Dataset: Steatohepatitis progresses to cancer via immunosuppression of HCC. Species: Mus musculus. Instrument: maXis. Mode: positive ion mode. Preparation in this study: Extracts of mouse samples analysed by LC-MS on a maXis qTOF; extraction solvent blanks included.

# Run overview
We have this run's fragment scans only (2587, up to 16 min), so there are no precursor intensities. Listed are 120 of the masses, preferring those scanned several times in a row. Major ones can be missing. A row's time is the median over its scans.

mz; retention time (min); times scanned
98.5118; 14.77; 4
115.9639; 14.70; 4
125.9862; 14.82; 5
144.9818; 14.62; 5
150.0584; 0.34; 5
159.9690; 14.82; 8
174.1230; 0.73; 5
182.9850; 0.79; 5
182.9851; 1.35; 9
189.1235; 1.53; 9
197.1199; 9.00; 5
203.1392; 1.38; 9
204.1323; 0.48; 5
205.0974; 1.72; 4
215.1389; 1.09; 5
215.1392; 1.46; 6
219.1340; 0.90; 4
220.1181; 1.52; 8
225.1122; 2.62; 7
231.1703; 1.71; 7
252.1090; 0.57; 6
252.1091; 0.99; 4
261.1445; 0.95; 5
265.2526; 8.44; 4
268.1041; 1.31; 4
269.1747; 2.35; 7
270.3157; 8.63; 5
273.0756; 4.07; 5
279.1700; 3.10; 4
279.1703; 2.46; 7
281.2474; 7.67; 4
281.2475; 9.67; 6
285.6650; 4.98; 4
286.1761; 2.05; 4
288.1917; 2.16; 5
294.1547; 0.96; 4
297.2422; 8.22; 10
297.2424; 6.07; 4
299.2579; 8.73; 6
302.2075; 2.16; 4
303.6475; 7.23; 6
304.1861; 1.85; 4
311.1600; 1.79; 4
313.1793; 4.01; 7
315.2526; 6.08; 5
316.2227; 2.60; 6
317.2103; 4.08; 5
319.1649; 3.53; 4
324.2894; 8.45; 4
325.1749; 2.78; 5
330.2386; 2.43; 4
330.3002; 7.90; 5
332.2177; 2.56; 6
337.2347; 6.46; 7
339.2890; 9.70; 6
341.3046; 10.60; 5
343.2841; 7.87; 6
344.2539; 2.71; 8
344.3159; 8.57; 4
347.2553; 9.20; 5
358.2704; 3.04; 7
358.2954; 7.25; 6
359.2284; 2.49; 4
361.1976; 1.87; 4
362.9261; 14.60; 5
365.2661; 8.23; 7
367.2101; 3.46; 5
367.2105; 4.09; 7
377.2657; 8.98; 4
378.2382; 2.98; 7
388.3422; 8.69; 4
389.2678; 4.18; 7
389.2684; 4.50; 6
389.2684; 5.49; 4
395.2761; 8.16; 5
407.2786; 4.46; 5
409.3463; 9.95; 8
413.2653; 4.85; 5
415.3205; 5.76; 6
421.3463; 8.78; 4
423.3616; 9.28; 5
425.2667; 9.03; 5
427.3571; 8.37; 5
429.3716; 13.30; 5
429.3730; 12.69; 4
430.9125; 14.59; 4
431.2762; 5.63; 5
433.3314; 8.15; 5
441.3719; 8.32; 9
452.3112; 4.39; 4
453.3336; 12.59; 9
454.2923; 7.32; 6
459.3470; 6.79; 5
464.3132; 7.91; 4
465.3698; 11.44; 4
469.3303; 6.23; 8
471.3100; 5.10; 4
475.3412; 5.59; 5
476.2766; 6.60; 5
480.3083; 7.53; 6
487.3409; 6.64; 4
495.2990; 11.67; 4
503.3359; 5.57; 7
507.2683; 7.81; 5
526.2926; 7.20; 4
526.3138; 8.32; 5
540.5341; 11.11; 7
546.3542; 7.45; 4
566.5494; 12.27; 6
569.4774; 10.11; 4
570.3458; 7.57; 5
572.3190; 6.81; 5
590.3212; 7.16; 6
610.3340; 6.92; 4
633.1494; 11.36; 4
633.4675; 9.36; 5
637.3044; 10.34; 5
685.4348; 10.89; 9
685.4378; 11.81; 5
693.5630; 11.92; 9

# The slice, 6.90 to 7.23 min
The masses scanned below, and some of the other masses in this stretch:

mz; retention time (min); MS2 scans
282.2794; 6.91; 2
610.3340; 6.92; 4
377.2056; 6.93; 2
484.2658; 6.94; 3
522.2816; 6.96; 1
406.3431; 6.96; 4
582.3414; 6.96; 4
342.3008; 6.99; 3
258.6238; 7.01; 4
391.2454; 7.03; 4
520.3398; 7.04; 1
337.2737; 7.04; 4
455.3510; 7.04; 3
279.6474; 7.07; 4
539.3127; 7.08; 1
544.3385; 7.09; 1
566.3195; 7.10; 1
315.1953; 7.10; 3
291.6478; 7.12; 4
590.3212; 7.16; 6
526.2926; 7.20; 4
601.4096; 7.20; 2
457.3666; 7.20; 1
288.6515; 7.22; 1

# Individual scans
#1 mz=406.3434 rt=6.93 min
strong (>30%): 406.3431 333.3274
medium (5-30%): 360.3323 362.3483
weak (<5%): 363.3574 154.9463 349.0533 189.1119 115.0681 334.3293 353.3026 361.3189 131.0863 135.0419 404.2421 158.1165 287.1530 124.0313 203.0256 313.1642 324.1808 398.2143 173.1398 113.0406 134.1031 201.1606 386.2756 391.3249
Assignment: C24H44N3O2+; most likely C24H43N3O2 as [M+H]+. No structure assigned. Class: Carboxylic acids and derivatives. This scan alone may not settle the call.
Fragment ions: 406.3431: C24H44N3O2+ (precursor); 333.3274: C22H41N2+ (loss of C2H3NO2); 158.1165: C8H16NO2+; 131.0863: C10H11+

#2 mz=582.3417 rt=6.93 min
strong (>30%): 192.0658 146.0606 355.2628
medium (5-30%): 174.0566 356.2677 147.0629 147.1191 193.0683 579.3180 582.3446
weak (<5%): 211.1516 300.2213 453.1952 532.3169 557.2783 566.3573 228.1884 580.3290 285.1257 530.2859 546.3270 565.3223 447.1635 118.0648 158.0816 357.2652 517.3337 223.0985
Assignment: C34H48NO7+; most likely C34H47NO7 as [M+H]+. No structure assigned. Class: Steroids and steroid derivatives. This scan alone may not settle the call.
Possible structures for C34H47NO7 [M+H]+ (probability): CC(CCC(=O)O)C1CCC2C3C(O)CC4CC(OC(=O)CC5C(=O)Nc6ccccc65)CCC4(C)C3CC(O)C12C (in silico), p=0.13; none of these, p=0.87
Fragment ions: 582.3446: C34H48NO7+ (precursor); 355.2628: C24H35O2+; 192.0658: C10H10NO3+; 146.0606: C9H8NO+

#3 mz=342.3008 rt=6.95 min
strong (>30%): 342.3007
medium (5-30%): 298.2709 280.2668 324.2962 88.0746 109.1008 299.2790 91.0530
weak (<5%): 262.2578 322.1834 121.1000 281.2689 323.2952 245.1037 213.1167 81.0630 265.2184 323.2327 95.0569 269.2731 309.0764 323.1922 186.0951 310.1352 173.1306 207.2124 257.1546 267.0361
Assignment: Ion formula probably C20H40NO3+.

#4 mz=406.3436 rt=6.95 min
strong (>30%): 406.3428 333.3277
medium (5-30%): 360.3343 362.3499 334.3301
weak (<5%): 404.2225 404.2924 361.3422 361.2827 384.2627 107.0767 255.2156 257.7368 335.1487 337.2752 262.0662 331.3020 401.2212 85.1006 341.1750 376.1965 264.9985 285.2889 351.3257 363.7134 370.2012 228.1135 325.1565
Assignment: C24H44N3O2+; most likely C24H43N3O2 as [M+H]+. No structure assigned. This scan alone may not settle the call.
Fragment ions: 406.3428: C24H44N3O2+ (precursor); 351.3257: C23H43O2+ (loss of CHN3); 333.3277: C22H41N2+ (loss of C2H3NO2); 285.2889: C17H37N2O+ (loss of C7H7NO); 85.1006: C6H13+

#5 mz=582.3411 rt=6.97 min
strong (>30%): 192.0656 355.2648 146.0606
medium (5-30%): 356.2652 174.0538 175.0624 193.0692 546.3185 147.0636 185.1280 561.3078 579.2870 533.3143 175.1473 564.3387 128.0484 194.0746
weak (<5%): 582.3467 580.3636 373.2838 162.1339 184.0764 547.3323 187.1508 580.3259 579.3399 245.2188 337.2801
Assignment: C34H48NO7+; most likely C34H47NO7 as [M+H]+. No structure assigned. This scan alone may not settle the call.
Possible structures for C34H47NO7 [M+H]+ (probability): CC(CCC(=O)O)C1CCC2C3C(O)CC4CC(OC(=O)CC5C(=O)Nc6ccccc65)CCC4(C)C3CC(O)C12C (in silico), p=0.12; none of these, p=0.88
Fragment ions: 582.3467: C34H48NO7+ (precursor); 546.3185: C34H44NO5+ (loss of 2 H2O); 355.2648: C24H35O2+; 192.0656: C10H10NO3+; 175.1473: C13H19+; 146.0606: C9H8NO+

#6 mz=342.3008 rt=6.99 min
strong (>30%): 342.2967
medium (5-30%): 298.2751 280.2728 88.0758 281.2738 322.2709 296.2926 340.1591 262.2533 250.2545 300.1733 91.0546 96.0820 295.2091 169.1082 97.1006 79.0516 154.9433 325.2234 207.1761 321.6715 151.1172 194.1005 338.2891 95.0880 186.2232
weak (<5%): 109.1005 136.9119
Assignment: Fragments with one fitting formula: 109.1005 C8H13+, 97.1006 C7H13+, 91.0546 C7H7+, 88.0758 C4H10NO+.

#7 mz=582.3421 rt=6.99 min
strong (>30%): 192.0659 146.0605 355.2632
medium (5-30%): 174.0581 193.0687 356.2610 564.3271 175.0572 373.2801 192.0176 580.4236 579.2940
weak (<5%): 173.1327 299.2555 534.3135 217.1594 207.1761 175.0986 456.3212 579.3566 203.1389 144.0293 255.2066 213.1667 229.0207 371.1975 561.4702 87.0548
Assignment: C34H48NO7+; most likely C34H47NO7 as [M+H]+. No structure assigned. This scan alone may not settle the call.
Possible structures for C34H47NO7 [M+H]+ (probability): CC(CCC(=O)O)C1CCC2C3C(O)CC4CC(OC(=O)CC5C(=O)Nc6ccccc65)CCC4(C)C3CC(O)C12C (in silico), p=0.15; none of these, p=0.85
Fragment ions: 355.2632: C24H35O2+; 192.0659: C10H10NO3+; 173.1327: C13H17+; 146.0605: C9H8NO+

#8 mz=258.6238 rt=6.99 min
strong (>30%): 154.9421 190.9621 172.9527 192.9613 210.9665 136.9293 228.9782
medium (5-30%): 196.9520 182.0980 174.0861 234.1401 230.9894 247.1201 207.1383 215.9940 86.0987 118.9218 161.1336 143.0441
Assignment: Likely inorganic or metal-containing ion.

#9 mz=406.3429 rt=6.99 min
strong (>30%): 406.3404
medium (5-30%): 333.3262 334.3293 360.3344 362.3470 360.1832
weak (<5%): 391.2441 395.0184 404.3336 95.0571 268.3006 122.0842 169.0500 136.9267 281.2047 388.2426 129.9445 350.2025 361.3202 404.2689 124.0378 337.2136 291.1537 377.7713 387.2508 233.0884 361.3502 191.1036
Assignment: The ion is C24H44N3O2+. This scan alone may not settle the call.

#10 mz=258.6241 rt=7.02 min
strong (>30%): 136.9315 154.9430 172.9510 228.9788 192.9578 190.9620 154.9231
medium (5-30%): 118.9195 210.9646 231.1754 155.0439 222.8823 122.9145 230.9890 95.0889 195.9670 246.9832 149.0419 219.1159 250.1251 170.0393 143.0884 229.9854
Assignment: Likely inorganic or metal-containing ion.

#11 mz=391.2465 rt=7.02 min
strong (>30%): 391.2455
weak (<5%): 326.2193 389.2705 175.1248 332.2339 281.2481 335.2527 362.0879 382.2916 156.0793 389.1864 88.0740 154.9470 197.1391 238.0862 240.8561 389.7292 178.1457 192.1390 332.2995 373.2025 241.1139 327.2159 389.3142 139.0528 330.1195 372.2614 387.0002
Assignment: Ion formula probably C23H35O5+. This scan alone may not settle the call.

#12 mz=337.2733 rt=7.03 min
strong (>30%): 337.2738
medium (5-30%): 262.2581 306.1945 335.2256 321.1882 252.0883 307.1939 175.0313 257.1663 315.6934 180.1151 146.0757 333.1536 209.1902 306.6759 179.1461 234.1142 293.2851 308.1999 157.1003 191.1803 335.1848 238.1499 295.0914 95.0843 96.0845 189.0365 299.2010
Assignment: Ion formula probably C21H37O3+.

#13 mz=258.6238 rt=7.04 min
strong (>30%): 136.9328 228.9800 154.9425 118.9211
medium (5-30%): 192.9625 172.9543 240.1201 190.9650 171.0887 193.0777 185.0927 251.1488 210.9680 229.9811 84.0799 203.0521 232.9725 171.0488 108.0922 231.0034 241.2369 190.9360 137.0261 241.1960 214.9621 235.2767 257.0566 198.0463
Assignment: Likely inorganic or metal-containing ion. This scan alone may not settle the call.

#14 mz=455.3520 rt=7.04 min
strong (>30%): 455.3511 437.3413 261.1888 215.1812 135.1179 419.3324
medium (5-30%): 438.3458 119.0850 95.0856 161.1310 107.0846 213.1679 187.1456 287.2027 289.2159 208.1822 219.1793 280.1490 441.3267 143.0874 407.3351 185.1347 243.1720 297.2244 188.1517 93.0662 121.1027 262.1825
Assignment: The ion is C30H47O3+.

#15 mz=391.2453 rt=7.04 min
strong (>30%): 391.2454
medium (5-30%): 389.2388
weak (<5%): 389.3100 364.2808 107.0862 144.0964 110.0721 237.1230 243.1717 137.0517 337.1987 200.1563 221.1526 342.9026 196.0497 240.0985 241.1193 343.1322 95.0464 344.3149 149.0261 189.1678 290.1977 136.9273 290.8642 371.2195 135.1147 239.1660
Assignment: Ion formula probably C23H35O5+. This scan alone may not settle the call.

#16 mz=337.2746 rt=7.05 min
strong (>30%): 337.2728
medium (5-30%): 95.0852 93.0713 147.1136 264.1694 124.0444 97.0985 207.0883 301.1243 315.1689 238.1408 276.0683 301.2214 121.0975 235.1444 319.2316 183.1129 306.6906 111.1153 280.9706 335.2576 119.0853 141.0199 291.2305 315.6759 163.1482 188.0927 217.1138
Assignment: Ion formula probably C21H37O3+.

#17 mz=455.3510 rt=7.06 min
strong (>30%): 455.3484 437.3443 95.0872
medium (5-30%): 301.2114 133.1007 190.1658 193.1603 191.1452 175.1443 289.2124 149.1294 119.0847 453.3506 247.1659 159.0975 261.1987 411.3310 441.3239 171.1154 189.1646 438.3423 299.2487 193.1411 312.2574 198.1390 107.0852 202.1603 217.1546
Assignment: Fragments with one fitting formula: 133.1007 C10H13+, 119.0847 C9H11+, 107.0852 C8H11+.

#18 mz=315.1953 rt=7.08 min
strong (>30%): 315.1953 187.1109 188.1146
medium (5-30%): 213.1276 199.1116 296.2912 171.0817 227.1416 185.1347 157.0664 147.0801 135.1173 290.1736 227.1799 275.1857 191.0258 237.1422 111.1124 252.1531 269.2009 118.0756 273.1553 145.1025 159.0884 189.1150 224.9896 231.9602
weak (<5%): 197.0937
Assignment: Tentatively CC(C)c1ccc2c(c1)C(=O)CC1C(C)(C(=O)O)CCCC21C or a related isomer (C20H26O3, [M+H]+).
Possible structures for C20H26O3 [M+H]+ (probability): CC(C)c1ccc2c(c1)C(=O)CC1C(C)(C(=O)O)CCCC21C, p=0.43; none of these, p=0.57
Fragment ions: 315.1953: C20H27O3+ (precursor); 227.1799: C17H23+ (loss of C3H4O3); 213.1276: C15H17O+ (loss of C5H10O2); 199.1116: C14H15O+ (loss of C6H12O2); 187.1109: C13H15O+ (loss of C7H12O2); 147.0801: C10H11O+ (loss of C10H16O2); 135.1173: C10H15+ (loss of C10H12O3)

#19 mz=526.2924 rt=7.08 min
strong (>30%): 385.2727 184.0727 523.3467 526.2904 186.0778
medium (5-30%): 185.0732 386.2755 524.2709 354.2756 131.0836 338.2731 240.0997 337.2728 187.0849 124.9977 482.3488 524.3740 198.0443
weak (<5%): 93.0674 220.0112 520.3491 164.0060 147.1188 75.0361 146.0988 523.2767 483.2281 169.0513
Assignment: Ion formula probably C27H45NO7P+. Class: Glycerophospholipids. This scan alone may not settle the call.
Fragment ions: 526.2904: C27H45NO7P+ (precursor); 385.2727: C25H37O3+ (loss of C2H8NO4P); 337.2728: C21H37O3+ (loss of C6H8NO4P); 240.0997: C8H19NO5P+; 184.0727: C5H15NO4P+

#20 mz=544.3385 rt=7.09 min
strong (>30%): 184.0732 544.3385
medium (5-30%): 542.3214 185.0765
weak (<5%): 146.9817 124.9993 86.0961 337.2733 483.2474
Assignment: A weak lead: LPC 20:4, C28H50NO7P, [M+H]+.
Fragment ions: 544.3385: C28H51NO7P+ (precursor); 184.0732: C5H15NO4P+; 124.9993: C2H6O4P+

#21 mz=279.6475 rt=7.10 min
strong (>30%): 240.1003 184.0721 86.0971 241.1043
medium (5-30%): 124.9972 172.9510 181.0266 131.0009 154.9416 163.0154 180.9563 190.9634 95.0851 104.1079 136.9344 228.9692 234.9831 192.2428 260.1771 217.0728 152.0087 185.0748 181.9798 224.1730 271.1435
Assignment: No confident match or formula.

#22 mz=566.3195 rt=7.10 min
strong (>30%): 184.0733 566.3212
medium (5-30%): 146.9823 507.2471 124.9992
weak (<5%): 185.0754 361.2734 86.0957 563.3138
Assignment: Appears at about the same time as scan 20, and the two masses fit one molecule, C28H50NO7P, as [M+H]+ there and [M+Na]+ here. So this ion is probably C28H50NNaO7P+.
Fragment ions: 566.3212: C28H50NNaO7P+ (precursor); 507.2471: C25H41NaO7P+ (loss of C3H9N); 146.9823: C2H5NaO4P+

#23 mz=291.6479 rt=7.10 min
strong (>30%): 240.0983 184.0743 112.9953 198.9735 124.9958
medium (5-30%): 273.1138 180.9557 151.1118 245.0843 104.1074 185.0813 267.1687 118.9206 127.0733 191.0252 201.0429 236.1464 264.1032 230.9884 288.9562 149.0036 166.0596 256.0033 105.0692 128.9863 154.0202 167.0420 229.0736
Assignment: Not annotated.

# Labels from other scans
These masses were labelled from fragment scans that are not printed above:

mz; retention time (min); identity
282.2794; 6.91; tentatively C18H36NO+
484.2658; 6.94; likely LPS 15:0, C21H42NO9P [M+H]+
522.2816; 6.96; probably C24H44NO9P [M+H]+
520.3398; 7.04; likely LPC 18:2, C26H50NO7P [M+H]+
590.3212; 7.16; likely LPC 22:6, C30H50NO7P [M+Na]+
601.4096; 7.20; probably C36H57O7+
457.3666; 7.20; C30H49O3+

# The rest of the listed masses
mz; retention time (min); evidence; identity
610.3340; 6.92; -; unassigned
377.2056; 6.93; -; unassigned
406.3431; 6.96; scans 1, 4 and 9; probably C24H43N3O2 [M+H]+
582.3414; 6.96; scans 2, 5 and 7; probably C34H47NO7 [M+H]+
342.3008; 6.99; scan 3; tentatively C20H40NO3+
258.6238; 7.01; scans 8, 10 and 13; probably an inorganic or metal-containing ion
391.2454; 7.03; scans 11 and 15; tentatively C23H35O5+
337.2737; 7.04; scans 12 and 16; tentatively C21H37O3+
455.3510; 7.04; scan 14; probably C30H47O3+
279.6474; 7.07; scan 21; unassigned
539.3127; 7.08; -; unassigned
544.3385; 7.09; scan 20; tentatively LPC 20:4, C28H50NO7P [M+H]+
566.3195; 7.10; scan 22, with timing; probably [M+Na]+ of the molecule that gives 544.3385 (tentatively LPC 20:4)
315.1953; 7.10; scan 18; tentatively CC(C)c1ccc2c(c1)C(=O)CC1C(C)(C(=O)O)CCCC21C or an isomer, C20H26O3 [M+H]+
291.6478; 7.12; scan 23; unassigned
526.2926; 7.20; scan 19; tentatively C27H45NO7P+
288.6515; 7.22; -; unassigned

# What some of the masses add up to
- At 7.09 min, 2 masses probably come from one molecule, tentatively LPC 20:4 (C28H50NO7P): 544.3385 [M+H]+ and 566.3195 [M+Na]+.